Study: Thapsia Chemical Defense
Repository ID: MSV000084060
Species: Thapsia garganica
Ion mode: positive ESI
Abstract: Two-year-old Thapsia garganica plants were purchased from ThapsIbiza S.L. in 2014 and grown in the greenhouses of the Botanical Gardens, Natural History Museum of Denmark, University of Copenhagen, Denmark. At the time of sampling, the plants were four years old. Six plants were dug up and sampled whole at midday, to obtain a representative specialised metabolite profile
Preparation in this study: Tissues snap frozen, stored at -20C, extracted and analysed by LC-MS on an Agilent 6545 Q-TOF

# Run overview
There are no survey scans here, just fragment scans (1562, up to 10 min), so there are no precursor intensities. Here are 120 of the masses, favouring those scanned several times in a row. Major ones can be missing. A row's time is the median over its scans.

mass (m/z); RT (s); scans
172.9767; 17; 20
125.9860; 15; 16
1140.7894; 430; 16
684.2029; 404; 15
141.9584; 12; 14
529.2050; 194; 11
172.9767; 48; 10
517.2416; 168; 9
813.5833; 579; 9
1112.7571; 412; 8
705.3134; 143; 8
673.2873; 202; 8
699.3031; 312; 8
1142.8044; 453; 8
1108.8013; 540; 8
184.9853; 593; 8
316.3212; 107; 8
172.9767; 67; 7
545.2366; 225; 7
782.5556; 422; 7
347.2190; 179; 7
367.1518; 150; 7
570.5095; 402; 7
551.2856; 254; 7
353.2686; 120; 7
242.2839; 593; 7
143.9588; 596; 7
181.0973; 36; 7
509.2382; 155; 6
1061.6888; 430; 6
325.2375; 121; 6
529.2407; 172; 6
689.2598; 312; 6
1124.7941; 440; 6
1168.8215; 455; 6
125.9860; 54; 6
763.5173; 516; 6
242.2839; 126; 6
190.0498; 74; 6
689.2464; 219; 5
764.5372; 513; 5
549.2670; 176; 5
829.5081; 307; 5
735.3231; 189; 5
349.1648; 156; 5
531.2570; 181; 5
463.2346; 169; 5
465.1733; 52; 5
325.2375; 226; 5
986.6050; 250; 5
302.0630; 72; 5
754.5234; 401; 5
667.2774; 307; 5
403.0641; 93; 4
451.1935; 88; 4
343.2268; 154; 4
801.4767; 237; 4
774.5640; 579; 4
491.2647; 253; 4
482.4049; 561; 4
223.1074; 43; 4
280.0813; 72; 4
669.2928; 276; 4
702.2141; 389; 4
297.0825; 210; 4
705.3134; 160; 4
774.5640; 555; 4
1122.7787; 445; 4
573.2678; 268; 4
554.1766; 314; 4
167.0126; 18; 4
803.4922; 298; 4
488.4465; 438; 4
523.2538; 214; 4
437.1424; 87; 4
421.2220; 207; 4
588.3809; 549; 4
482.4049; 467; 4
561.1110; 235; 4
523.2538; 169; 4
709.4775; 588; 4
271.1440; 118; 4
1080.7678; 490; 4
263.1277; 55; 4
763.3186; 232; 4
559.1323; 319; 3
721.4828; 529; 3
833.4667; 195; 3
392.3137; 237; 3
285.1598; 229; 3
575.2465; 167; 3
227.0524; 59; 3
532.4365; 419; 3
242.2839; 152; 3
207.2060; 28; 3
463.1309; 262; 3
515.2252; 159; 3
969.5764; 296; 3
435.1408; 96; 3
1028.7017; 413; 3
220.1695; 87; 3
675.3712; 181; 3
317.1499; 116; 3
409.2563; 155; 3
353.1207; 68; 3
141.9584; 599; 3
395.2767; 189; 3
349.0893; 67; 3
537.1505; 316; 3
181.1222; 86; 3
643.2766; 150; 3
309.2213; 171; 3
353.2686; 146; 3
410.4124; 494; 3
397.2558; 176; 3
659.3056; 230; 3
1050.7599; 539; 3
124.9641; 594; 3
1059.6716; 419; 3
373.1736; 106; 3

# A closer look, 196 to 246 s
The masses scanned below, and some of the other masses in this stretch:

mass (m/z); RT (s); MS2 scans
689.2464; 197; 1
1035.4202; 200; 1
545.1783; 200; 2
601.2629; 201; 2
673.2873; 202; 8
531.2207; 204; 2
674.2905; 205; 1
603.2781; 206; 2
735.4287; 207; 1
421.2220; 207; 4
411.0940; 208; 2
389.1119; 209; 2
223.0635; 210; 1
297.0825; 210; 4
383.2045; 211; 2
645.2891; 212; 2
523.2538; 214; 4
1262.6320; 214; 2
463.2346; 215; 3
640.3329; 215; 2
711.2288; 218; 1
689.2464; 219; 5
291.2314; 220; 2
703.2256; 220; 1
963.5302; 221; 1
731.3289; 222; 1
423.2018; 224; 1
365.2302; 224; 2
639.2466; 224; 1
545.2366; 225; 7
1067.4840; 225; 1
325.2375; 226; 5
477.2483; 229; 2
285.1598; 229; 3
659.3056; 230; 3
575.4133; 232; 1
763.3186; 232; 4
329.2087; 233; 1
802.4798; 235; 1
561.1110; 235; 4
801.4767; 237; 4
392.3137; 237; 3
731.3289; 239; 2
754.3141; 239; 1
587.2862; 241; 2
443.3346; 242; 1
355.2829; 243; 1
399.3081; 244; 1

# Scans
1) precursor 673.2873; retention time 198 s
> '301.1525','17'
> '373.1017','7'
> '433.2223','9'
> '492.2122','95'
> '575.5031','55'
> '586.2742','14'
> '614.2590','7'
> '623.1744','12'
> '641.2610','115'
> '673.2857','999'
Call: C36H41N4O9+; most likely C36H40N4O9 as [M+H]+. No structure assigned. Estimated probability 0.91. Class: Tetrapyrroles and derivatives. A better scan would help confirm this.
Annotated peaks: 673.2857 C36H41N4O9+ precursor; 641.2610 C35H37N4O8+ loss of CH4O; 373.1017 C18H17N2O7+; 301.1525 C17H21N2O3+

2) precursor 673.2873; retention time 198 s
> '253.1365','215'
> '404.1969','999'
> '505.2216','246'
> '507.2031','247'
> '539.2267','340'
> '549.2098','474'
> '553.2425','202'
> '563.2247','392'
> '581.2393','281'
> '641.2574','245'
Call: C36H41N4O9+; most likely C36H40N4O9 as [M+H]+. No structure assigned. Estimated probability 0.76.
Annotated peaks: 641.2574 C35H37N4O8+ loss of CH4O; 581.2393 C33H33N4O6+ loss of C3H8O3; 549.2098 C31H33O9+; 404.1969 C24H26N3O3+

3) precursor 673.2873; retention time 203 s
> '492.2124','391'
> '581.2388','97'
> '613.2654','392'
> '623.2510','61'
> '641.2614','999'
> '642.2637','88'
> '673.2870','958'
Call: C36H41N4O9+; most likely C36H40N4O9 as [M+H]+. No structure assigned. Estimated probability 0.97. Class: Tetrapyrroles and derivatives.
Annotated peaks: 673.2870 C36H41N4O9+ precursor; 641.2614 C35H37N4O8+ loss of CH4O; 623.2510 C35H35N4O7+; 613.2654 C34H37N4O7+ loss of C2H4O2; 581.2388 C33H33N4O6+ loss of C3H8O3

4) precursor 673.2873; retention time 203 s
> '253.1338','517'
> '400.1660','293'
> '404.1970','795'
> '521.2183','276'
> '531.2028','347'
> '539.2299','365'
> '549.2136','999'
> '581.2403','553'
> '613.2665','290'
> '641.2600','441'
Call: C36H41N4O9+; most likely C36H40N4O9 as [M+H]+. No structure assigned. Estimated probability 0.81.
Annotated peaks: 641.2600 C35H37N4O8+ loss of CH4O; 613.2665 C34H37N4O7+ loss of C2H4O2; 581.2403 C33H33N4O6+ loss of C3H8O3; 253.1338 C16H17N2O+

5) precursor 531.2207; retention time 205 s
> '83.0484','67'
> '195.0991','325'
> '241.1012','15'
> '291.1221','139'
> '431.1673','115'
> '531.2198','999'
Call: Tentatively CC=C(C)C(=O)OC(c1cc(OC)c2c(c1)OCO2)C(C)OC(=O)C(C)(O)C(C)OC(=O)CC(C)C or a related isomer (C26H36O10, [M+Na]+). Estimated probability 0.53. Class: Benzodioxoles.
Annotated peaks: 531.2198 C26H36NaO10+ precursor; 291.1221 C16H19O5+; 241.1012 C19H13+; 195.0991 C9H16NaO3+; 83.0484 C5H7O+
Candidates for C26H36O10 [M+Na]+, with the chance of each: 0.37 CC=C(C)C(=O)OC(c1cc(OC)c2c(c1)OCO2)C(C)OC(=O)C(C)(O)C(C)OC(=O)CC(C)C; 0.26 CC=C(C)C(=O)OC(c1cc(OC)c2c(c1)OCO2)C(C)OC(=O)C(C)(O)C(C)OC(=O)C(C)CC; 0.07 COc1cc(C(OC(=O)C=C(C)C)C(C)OC(=O)C(C)(O)C(C)OC(=O)CC(C)C)cc2c1OCO2; 0.30 other

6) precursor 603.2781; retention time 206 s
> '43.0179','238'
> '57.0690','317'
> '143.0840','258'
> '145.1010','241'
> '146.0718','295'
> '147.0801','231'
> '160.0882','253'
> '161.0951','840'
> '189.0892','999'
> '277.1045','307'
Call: Tentatively CC=C(C)C(=O)OC1C(C)=C2C(C1OC(=O)CCCCCCC)C(C)(OC(C)=O)CC(O)C1(O)C2OC(=O)C1(C)O or a related isomer (C30H44O11, [M+Na]+). Estimated probability 0.51.
Annotated peaks: 161.0951 C11H13O+; 160.0882 C11H12O+•; 147.0801 C10H11O+; 146.0718 C10H10O+•; 145.1010 C11H13+; 57.0690 C4H9+; 43.0179 C2H3O+
Candidates for C30H44O11 [M+Na]+, with the chance of each: 0.43 CC=C(C)C(=O)OC1C(C)=C2C(C1OC(=O)CCCCCCC)C(C)(OC(C)=O)CC(O)C1(O)C2OC(=O)C1(C)O; 0.08 CC=C(C)C(=O)OC1C(C)=C2C(C1OC(=O)CCCCCCC)C(C)(OC(C)=O)CC1OC(=O)C(C)(O)C1(O)C2O; 0.49 other

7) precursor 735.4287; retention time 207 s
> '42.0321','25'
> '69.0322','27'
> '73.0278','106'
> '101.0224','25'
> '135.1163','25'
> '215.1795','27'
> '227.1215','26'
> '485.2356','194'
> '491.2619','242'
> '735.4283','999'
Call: Fragments with one fitting formula: 135.1163 C10H15+, 73.0278 C3H5O2+.

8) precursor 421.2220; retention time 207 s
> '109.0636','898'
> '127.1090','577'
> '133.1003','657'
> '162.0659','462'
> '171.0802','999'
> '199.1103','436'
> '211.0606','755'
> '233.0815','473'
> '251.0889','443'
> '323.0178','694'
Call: Composition C23H33O7+; not identified further. A better scan would help confirm this.

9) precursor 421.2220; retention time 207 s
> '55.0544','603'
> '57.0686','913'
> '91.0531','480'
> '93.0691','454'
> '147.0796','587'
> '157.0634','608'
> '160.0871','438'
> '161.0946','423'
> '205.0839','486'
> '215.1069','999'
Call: Best ion formula, uncertain: C23H33O7+. Estimated probability 0.57.
Annotated peaks: 215.1069 C14H15O2+; 161.0946 C11H13O+; 160.0871 C11H12O+•; 157.0634 C11H9O+; 147.0796 C10H11O+; 93.0691 C7H9+; 91.0531 C7H7+; 57.0686 C4H9+; 55.0544 C4H7+

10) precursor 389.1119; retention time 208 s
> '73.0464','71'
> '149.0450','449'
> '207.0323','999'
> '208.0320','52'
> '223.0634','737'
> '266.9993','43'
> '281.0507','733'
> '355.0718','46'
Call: Reads as siloxane background ion. Estimated probability 0.95.

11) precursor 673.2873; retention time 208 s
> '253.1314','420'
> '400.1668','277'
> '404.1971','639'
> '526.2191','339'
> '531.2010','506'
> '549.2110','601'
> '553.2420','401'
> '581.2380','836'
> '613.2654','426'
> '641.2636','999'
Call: C36H41N4O9+; most likely C36H40N4O9 as [M+H]+. No structure assigned. Estimated probability 0.91. Class: Tetrapyrroles and derivatives. A better scan would help confirm this.
Annotated peaks: 641.2636 C35H37N4O8+ loss of CH4O; 613.2654 C34H37N4O7+ loss of C2H4O2; 581.2380 C33H33N4O6+ loss of C3H8O3; 549.2110 C31H33O9+; 531.2010 C31H31O8+; 253.1314 C16H17N2O+

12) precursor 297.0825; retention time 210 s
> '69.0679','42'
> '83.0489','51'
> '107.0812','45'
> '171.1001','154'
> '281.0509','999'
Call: Tentatively Fluzinamide, CNC(=O)N1CC(Oc2cccc(C(F)(F)F)c2)C1 (C12H13F3N2O2, [M+Na]+). Estimated probability 0.69.
Annotated peaks: 281.0509 C11H9F3N2NaO2+ loss of CH4; 107.0812 C3H11N2O2+; 83.0489 C5H7O+
Candidates for C12H13F3N2O2 [M+Na]+, with the chance of each: 0.69 Fluzinamide, CNC(=O)N1CC(Oc2cccc(C(F)(F)F)c2)C1; 0.31 other

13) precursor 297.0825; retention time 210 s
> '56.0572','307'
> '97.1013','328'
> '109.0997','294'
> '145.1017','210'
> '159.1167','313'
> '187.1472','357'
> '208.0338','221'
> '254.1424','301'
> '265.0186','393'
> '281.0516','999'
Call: Reads as siloxane background ion. A better scan would help confirm this. Estimated probability 0.93.

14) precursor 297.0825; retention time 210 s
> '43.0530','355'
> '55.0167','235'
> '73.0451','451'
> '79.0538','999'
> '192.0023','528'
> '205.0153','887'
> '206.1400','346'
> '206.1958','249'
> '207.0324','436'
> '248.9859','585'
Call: Reads as siloxane background ion. A better scan would help confirm this. Estimated probability 0.93.

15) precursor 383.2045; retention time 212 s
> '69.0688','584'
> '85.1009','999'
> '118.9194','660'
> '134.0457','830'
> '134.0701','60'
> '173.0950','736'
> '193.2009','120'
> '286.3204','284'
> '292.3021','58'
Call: [M+Na]+ of C18H32O7, probably Tributyl citrate, CCCCOC(=O)CC(O)(CC(=O)OCCCC)C(=O)OCCCC. Estimated probability 0.81. Class: Carboxylic acids and derivatives. A better scan would help confirm this.
Annotated peaks: 173.0950 C12H13O+; 85.1009 C6H13+; 69.0688 C5H9+
Candidates for C18H32O7 [M+Na]+, with the chance of each: 0.81 Tributyl citrate, CCCCOC(=O)CC(O)(CC(=O)OCCCC)C(=O)OCCCC; 0.06 tris(2-methylpropyl) 2-hydroxypropane-1,2,3-tricarboxylate, CC(C)COC(=O)CC(O)(CC(=O)OCC(C)C)C(=O)OCC(C)C; 0.13 other

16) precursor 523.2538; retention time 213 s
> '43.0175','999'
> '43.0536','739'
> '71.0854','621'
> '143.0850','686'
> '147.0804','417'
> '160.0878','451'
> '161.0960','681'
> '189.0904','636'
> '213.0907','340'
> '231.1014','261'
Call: Best ion formula, uncertain: C27H39O10+. Estimated probability 0.80.
Annotated peaks: 231.1014 C14H15O3+; 213.0907 C14H13O2+; 189.0904 C12H13O2+; 161.0960 C11H13O+; 160.0878 C11H12O+•; 147.0804 C10H11O+; 143.0850 C11H11+; 71.0854 C5H11+; 43.0536 C3H7+; 43.0175 C2H3O+

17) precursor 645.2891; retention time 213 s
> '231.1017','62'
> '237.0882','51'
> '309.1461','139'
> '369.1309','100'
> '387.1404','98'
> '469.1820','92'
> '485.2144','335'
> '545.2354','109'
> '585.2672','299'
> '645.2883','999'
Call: C32H46NaO12+; most likely C32H46O12 as [M+Na]+. No structure assigned. Estimated probability 0.85. Class: Carboxylic acids and derivatives.
Annotated peaks: 645.2883 C32H46NaO12+ precursor; 469.1820 C24H30NaO8+; 237.0882 C14H14NaO2+; 231.1017 C14H15O3+
Candidates for C32H46O12 [M+Na]+, with the chance of each: 0.43 thapsigargicin, CC=C(C)C(=O)OC1C(C)=C2C(C1OC(=O)CCCCC)C(C)(OC(C)=O)CC(OC(=O)CCC)C1(O)C2OC(=O)C1(C)O; 0.08 CC=C(C)C(=O)OC1C(C)=C2C(C1OC(=O)CCCCCCC)C(C)(OC(C)=O)CC(OC(C)=O)C1(O)C2OC(=O)C1(C)O; 0.05 CC=C(C)C(=O)OC1C(C)=C2C(C1OC(=O)CCCC)C(C)(OC(C)=O)CC(OC(=O)C(C)CC)C1(O)C2OC(=O)C1(C)O; 0.44 other

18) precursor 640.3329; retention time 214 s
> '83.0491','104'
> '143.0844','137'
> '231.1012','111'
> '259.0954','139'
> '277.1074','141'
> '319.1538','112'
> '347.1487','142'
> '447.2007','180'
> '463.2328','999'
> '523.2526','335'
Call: Elutes with scan 17, and together they fit one molecule, C32H46O12, as [M+Na]+ there and [M+NH4]+ here. So this ion is probably C32H50NO12+.
Annotated peaks: 523.2526 C27H39O10+; 463.2328 C25H35O8+; 447.2007 C24H31O8+; 347.1487 C19H23O6+; 319.1538 C18H23O5+; 277.1074 C15H17O5+; 259.0954 C15H15O4+; 231.1012 C14H15O3+; 143.0844 C11H11+; 83.0491 C5H7O+
Candidates for C32H46O12 [M+NH4]+, with the chance of each: 0.49 thapsigargicin, CC=C(C)C(=O)OC1C(C)=C2C(C1OC(=O)CCCCC)C(C)(OC(C)=O)CC(OC(=O)CCC)C1(O)C2OC(=O)C1(C)O; 0.51 other

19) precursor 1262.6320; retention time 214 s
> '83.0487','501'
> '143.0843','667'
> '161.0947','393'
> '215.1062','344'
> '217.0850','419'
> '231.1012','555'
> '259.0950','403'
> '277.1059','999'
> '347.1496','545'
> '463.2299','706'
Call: Comes out with scan 17, and together they fit one molecule, C32H46O12, as [M+Na]+ there and [2M+NH4]+ here. So this ion is probably C64H96NO24+.
Annotated peaks: 463.2299 C25H35O8+; 347.1496 C19H23O6+; 277.1059 C15H17O5+; 259.0950 C15H15O4+; 231.1012 C14H15O3+; 217.0850 C13H13O3+; 215.1062 C14H15O2+; 161.0947 C11H13O+; 143.0843 C11H11+; 83.0487 C5H7O+

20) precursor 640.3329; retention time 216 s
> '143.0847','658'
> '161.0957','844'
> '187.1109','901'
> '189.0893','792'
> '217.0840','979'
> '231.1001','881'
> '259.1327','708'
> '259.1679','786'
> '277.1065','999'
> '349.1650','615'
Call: Elutes with scan 17, and together they fit one molecule, C32H46O12, as [M+Na]+ there and [M+NH4]+ here. The ion is then C32H50NO12+.
Annotated peaks: 349.1650 C19H25O6+; 277.1065 C15H17O5+; 259.1679 C17H23O2+; 259.1327 C16H19O3+; 231.1001 C14H15O3+; 217.0840 C13H13O3+; 189.0893 C12H13O2+; 187.1109 C13H15O+; 161.0957 C11H13O+; 143.0847 C11H11+

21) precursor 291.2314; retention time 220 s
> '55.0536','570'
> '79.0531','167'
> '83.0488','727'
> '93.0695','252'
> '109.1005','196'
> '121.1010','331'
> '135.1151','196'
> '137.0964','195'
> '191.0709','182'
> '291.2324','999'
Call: Composition C19H31O2+; not identified further. Estimated probability 1.00.
Annotated peaks: 291.2324 C19H31O2+ precursor; 137.0964 C9H13O+; 121.1010 C9H13+; 109.1005 C8H13+; 93.0695 C7H9+; 83.0488 C5H7O+; 79.0531 C6H7+; 55.0536 C4H7+

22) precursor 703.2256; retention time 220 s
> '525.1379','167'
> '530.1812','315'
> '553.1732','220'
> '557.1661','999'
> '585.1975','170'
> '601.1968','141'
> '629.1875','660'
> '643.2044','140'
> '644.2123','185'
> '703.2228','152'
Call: Neutral losses: C2H4O2 to 643.2044, C6H10O4 to 557.1661.

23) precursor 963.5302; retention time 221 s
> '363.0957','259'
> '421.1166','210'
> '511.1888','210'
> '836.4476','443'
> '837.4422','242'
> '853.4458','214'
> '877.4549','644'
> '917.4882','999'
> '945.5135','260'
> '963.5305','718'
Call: Neutral losses: H2O to 945.5135, C2H6O to 917.4882.

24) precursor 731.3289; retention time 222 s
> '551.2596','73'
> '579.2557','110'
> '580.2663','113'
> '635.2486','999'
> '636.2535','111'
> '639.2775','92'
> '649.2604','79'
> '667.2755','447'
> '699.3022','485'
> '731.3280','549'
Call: C39H47N4O10+; most likely C39H46N4O10 as [M+H]+. No structure assigned. Estimated probability 0.81.
Annotated peaks: 731.3280 C39H47N4O10+ precursor; 699.3022 C38H43N4O9+ loss of CH4O; 667.2755 C37H39N4O8+; 639.2775 C36H39N4O7+ loss of C3H8O3; 635.2486 C36H35N4O7+

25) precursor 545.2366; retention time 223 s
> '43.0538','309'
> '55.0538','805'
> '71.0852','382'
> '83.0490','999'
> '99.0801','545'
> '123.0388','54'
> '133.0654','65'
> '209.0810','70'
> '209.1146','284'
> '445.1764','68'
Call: Tentatively Neohelmanthicin C, CC=C(C)C(=O)OC(c1cc(OC)c2c(c1)OCO2)C(C)OC(=O)C(C)(O)C(C)OC(=O)CCCCC (C27H38O10, [M+Na]+). Estimated probability 0.58.
Annotated peaks: 209.1146 C10H18NaO3+; 209.0810 C11H13O4+; 133.0654 C9H9O+; 99.0801 C6H11O+; 83.0490 C5H7O+; 71.0852 C5H11+; 55.0538 C4H7+; 43.0538 C3H7+
Candidates for C27H38O10 [M+Na]+, with the chance of each: 0.58 Neohelmanthicin C, CC=C(C)C(=O)OC(c1cc(OC)c2c(c1)OCO2)C(C)OC(=O)C(C)(O)C(C)OC(=O)CCCCC; 0.42 other

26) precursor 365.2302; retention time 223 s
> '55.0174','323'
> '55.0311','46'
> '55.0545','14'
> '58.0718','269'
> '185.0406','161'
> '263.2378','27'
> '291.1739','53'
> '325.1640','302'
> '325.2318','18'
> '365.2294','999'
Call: Best ion formula, uncertain: C19H34NaO5+. Another ion of the same compound would help confirm this.

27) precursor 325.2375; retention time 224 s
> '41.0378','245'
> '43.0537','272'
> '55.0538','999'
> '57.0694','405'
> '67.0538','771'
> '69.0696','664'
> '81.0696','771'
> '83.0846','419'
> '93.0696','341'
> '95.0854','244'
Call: Composition C19H33O4+; not identified further. Estimated probability 0.99.
Annotated peaks: 95.0854 C7H11+; 93.0696 C7H9+; 83.0846 C6H11+; 81.0696 C6H9+; 69.0696 C5H9+; 67.0538 C5H7+; 57.0694 C4H9+; 55.0538 C4H7+; 43.0537 C3H7+; 41.0378 C3H5+

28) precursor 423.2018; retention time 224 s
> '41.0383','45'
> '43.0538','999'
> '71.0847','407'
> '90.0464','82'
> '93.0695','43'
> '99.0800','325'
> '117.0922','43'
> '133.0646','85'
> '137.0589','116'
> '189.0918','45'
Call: Best ion formula, uncertain: C22H31O8+. A better scan would help confirm this. Estimated probability 0.74.
Annotated peaks: 189.0918 C12H13O2+; 137.0589 C8H9O2+; 133.0646 C9H9O+; 99.0800 C6H11O+; 93.0695 C7H9+; 71.0847 C5H11+; 43.0538 C3H7+; 41.0383 C3H5+

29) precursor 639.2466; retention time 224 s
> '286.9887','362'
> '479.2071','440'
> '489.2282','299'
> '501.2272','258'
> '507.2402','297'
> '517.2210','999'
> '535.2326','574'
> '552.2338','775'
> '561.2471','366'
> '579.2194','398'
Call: C35H35N4O8+; most likely C35H34N4O8 as [M+H]+. No structure assigned. A better scan would help confirm this. Estimated probability 0.84.
Annotated peaks: 579.2194 C33H31N4O6+ loss of C2H4O2; 561.2471 C34H33N4O4+ loss of CH2O4

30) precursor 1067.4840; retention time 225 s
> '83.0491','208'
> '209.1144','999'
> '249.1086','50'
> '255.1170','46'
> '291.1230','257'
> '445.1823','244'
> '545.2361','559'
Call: Comes out with scan 25, and the two masses fit one molecule, C27H38O10, as [M+Na]+ there and [2M+Na]+ here. The ion is then C54H76NaO20+.
Annotated peaks: 291.1230 C16H19O5+; 255.1170 C20H15+; 249.1086 C12H18NaO4+; 209.1144 C10H18NaO3+; 83.0491 C5H7O+

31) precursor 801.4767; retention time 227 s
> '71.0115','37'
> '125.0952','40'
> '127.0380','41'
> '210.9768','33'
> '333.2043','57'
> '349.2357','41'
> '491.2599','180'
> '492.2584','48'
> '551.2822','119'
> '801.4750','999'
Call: Fragments with one fitting formula: 71.0115 C3H3O2+.

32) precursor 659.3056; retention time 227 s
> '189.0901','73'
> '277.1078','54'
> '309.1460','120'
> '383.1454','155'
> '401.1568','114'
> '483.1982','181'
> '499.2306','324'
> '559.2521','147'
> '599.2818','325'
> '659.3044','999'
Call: C33H48NaO12+; most likely C33H48O12 as [M+Na]+. No structure assigned. Estimated probability 0.94. Class: Carboxylic acids and derivatives.
Annotated peaks: 659.3044 C33H48NaO12+ precursor; 599.2818 C31H44NaO10+ loss of C2H4O2; 483.1982 C25H32NaO8+; 277.1078 C15H17O5+; 189.0901 C12H13O2+
Candidates for C33H48O12 [M+Na]+, with the chance of each: 0.07 CC=C(C)C(=O)OC1C(C)=C2C(C1OC(=O)CCCCCCC)C(C)(OC(C)=O)CC(OC(=O)CC)C1(O)C2OC(=O)C1(C)O; 0.07 CC=C(C)C(=O)OC1C(C)=C2C(C1OC(=O)CCCCC)C(C)(OC(C)=O)CC(OC(=O)C(C)CC)C1(O)C2OC(=O)C1(C)O (in silico); 0.04 CC=C(C)C(=O)OC1C(C)=C2C(C1OC(=O)CCCCC)C(C)(OC(C)=O)CC(OC(=O)CCC)C1(O)C2OC2OCOC21C; 0.82 other

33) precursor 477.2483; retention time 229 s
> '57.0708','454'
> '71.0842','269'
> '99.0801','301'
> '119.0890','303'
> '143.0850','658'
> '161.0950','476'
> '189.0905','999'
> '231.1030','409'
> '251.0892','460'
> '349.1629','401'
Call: Best ion formula, uncertain: C26H37O8+. Possibly formed in the source. Estimated probability 0.66.
Annotated peaks: 349.1629 C19H25O6+; 251.0892 C13H15O5+; 189.0905 C12H13O2+; 161.0950 C11H13O+; 143.0850 C11H11+; 99.0801 C6H11O+; 71.0842 C5H11+; 57.0708 C4H9+

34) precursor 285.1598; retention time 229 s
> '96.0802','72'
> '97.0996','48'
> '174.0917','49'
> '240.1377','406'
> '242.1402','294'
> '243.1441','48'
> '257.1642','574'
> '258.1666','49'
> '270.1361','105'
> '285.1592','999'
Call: C17H21N2O2+; most likely C17H20N2O2 as [M+H]+. No structure assigned. Estimated probability 0.84.
Annotated peaks: 285.1592 C17H21N2O2+ precursor; 270.1361 C16H18N2O2+•; 257.1642 C16H21N2O+ loss of CO; 242.1402 C15H18N2O+•; 240.1377 C16H18NO+ loss of CH3NO; 174.0917 C11H12NO+; 96.0802 C6H10N+

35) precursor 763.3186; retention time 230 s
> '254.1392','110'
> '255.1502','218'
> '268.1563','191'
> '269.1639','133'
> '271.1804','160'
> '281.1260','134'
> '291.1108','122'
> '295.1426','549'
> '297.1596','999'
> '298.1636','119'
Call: Unassigned.

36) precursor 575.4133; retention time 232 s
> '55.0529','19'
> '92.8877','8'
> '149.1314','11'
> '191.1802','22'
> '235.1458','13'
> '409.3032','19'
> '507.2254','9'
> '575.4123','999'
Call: C29H60NaO9+; most likely C29H60O9 as [M+Na]+. No structure assigned. Estimated probability 0.89. Class: Organooxygen compounds. Another ion of the same compound would help confirm this.
Annotated peaks: 575.4123 C29H60NaO9+ precursor; 191.1802 C14H23+; 149.1314 C11H17+; 55.0529 C4H7+

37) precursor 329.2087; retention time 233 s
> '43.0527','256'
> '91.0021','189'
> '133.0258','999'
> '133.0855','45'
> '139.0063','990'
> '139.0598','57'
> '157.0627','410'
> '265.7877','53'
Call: Best ion formula, uncertain: C19H30NaO3+. Some main peaks are unassigned, so the spectrum may be mixed.

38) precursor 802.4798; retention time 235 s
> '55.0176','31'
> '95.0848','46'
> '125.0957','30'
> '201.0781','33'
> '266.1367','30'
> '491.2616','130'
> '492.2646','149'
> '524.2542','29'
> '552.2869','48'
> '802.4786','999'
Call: Fragments with one fitting formula: 95.0848 C7H11+, 55.0176 C3H3O+.

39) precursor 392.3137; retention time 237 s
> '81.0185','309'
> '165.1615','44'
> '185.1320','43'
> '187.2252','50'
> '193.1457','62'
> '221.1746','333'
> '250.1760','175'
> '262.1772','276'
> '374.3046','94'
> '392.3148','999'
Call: Neutral losses: H2O to 374.3046. Candidate ion formulas, none certain: C22H43NNaO3+, score 0.10.

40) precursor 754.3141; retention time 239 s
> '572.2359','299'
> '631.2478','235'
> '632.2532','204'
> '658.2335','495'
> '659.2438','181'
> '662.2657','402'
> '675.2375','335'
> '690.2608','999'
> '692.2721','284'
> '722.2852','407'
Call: Neutral losses: CH4O to 722.2852. Candidate ion formulas, none certain: C32H52NO19+, score 0.09.

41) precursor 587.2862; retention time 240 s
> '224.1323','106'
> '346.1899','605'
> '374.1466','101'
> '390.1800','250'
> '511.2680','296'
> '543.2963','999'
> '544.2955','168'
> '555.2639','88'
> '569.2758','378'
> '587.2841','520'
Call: C33H39N4O6+; most likely C33H38N4O6 as [M+H]+. No structure assigned. Estimated probability 0.83.
Annotated peaks: 587.2841 C33H39N4O6+ precursor; 569.2758 C33H37N4O5+ loss of H2O; 543.2963 C32H39N4O4+ loss of CO2; 511.2680 C31H35N4O3+ loss of C2H4O3; 390.1800 C23H24N3O3+; 346.1899 C22H24N3O+

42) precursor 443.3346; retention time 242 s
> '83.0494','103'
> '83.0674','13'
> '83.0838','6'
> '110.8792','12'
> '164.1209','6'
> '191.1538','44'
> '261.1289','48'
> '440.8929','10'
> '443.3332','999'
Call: C23H48NaO6+; most likely C23H48O6 as [M+Na]+. No structure assigned. Estimated probability 0.91. Class: Organooxygen compounds. Another ion of the same compound would help confirm this.
Annotated peaks: 443.3332 C23H48NaO6+ precursor; 261.1289 C10H22NaO6+; 83.0494 C5H7O+

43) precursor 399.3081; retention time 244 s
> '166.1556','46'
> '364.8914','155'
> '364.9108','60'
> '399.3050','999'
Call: Composition C21H44NaO5+; not identified further. Another ion of the same compound would help confirm this.

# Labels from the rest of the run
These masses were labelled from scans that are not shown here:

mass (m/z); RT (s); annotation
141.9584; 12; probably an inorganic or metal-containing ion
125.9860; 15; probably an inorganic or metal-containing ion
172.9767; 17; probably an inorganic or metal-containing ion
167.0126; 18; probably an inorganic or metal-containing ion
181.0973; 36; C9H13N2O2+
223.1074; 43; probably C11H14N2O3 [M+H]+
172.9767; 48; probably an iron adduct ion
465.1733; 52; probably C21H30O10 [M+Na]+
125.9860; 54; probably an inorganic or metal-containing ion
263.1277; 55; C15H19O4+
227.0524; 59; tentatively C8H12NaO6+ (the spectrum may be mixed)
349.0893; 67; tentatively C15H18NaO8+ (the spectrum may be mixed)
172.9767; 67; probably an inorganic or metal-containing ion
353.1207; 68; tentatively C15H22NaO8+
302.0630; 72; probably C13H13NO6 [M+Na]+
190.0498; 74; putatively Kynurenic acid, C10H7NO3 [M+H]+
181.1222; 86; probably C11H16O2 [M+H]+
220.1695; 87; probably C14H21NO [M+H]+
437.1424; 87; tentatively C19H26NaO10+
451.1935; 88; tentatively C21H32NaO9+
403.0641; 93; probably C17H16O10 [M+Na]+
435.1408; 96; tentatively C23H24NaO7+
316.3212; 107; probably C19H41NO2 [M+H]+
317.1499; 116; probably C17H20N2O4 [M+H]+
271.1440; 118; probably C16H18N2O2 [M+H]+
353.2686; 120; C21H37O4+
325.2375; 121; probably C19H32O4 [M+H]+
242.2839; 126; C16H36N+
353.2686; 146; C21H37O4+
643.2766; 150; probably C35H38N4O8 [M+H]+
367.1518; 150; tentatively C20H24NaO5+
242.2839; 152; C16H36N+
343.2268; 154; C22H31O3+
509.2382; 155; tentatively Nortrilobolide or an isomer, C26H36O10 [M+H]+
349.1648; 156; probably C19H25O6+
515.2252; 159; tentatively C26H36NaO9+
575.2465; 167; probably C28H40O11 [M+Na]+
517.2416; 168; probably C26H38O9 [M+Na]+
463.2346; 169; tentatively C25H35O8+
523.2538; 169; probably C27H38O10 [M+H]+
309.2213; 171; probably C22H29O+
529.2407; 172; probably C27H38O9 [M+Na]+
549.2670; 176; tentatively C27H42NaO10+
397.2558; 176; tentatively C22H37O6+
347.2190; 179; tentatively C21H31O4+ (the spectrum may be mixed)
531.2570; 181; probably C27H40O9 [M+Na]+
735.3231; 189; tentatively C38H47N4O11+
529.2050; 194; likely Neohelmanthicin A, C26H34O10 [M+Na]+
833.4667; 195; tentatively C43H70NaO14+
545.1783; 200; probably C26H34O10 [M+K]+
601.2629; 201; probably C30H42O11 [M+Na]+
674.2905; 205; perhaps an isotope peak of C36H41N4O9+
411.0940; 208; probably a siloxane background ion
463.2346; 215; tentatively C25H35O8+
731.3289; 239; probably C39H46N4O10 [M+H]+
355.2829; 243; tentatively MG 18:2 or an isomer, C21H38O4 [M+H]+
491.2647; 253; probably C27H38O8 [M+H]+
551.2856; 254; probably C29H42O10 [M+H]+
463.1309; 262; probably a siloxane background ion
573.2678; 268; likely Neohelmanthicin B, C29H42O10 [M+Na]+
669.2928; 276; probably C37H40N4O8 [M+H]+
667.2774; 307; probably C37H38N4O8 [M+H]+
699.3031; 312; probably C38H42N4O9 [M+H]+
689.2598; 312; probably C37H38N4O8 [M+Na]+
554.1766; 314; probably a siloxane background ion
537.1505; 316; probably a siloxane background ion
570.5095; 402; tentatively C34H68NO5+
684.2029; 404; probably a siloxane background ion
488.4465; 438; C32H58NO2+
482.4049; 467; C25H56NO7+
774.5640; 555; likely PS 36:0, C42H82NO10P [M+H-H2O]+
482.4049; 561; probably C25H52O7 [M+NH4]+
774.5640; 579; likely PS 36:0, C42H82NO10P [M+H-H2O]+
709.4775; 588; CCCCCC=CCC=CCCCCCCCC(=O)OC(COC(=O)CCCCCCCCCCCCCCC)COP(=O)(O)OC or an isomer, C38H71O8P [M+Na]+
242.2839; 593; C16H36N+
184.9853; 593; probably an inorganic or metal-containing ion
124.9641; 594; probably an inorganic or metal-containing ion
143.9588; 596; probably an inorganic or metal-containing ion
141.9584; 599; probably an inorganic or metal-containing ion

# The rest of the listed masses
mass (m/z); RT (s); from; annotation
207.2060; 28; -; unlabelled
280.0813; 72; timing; probably [M+H]+ of the molecule that gives 302.0630 (C13H13NO6)
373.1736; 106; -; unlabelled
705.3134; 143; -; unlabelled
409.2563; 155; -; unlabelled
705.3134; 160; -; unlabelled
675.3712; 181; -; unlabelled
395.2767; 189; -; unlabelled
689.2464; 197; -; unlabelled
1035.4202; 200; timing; probably [2M+Na]+ of the molecule that gives 545.1783 (C26H34O10)
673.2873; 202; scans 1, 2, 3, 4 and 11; probably C36H40N4O9 [M+H]+
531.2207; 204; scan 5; tentatively CC=C(C)C(=O)OC(c1cc(OC)c2c(c1)OCO2)C(C)OC(=O)C(C)(O)C(C)OC(=O)CC(C)C or an isomer, C26H36O10 [M+Na]+
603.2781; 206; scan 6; tentatively CC=C(C)C(=O)OC1C(C)=C2C(C1OC(=O)CCCCCCC)C(C)(OC(C)=O)CC(O)C1(O)C2OC(=O)C1(C)O or an isomer, C30H44O11 [M+Na]+
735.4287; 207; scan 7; unlabelled
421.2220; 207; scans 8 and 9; probably C23H33O7+
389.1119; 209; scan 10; probably a siloxane background ion
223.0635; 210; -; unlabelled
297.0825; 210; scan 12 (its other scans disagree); tentatively Fluzinamide, C12H13F3N2O2 [M+Na]+
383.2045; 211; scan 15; likely Tributyl citrate, C18H32O7 [M+Na]+, usually a lab contaminant
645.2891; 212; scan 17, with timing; probably [M+Na]+ of the molecule that gives 640.3329 (C32H46O12)
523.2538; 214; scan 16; tentatively C27H39O10+
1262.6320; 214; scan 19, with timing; probably [2M+NH4]+ of the molecule that gives 640.3329 (C32H46O12)
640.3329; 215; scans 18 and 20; probably C32H46O12 [M+NH4]+
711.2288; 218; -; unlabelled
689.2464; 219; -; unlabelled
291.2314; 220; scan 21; C19H31O2+
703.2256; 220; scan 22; unlabelled
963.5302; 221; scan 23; unlabelled
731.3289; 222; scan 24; probably C39H46N4O10 [M+H]+
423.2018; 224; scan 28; tentatively C22H31O8+
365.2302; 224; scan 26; tentatively C19H34NaO5+
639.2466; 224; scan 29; probably C35H34N4O8 [M+H]+
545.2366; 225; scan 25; tentatively Neohelmanthicin C, C27H38O10 [M+Na]+
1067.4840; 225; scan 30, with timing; probably [2M+Na]+ of the molecule that gives 545.2366 (tentatively Neohelmanthicin C)
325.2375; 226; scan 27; C19H33O4+
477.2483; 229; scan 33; tentatively C26H37O8+
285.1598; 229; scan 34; probably C17H20N2O2 [M+H]+
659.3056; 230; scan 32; probably C33H48O12 [M+Na]+
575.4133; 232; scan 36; probably C29H60O9 [M+Na]+
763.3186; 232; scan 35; unlabelled
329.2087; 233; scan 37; tentatively C19H30NaO3+ (the spectrum may be mixed)
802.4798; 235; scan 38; unlabelled
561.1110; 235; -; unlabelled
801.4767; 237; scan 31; unlabelled
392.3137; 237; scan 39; unlabelled
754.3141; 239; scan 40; unlabelled
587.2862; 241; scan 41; probably C33H38N4O6 [M+H]+
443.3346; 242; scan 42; probably C23H48O6 [M+Na]+
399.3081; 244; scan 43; probably C21H44NaO5+
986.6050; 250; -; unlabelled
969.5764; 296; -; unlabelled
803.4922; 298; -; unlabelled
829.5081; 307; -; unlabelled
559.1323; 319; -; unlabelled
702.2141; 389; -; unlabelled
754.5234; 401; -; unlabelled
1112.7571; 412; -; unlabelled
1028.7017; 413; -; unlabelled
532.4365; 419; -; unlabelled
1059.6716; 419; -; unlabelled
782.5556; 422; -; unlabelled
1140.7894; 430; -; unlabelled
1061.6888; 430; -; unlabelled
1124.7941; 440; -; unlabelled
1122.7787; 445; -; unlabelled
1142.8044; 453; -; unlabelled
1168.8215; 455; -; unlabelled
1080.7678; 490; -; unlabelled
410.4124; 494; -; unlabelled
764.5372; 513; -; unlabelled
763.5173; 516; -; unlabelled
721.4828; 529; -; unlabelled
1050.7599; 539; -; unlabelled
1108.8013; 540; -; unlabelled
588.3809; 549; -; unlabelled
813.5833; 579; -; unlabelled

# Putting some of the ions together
- At 72 s, 2 masses probably come from one molecule, C13H13NO6: 302.0630 [M+Na]+ and 280.0813 [M+H]+.
- At 200 s, 2 masses probably come from one molecule, C26H34O10: 545.1783 [M+K]+ and 1035.4202 [2M+Na]+.
- At 215 s, 3 masses probably come from one molecule, C32H46O12: 640.3329 [M+NH4]+, 645.2891 [M+Na]+ and 1262.6320 [2M+NH4]+.
- At 225 s, 2 masses probably come from one molecule, tentatively Neohelmanthicin C (C27H38O10): 545.2366 [M+Na]+ and 1067.4840 [2M+Na]+.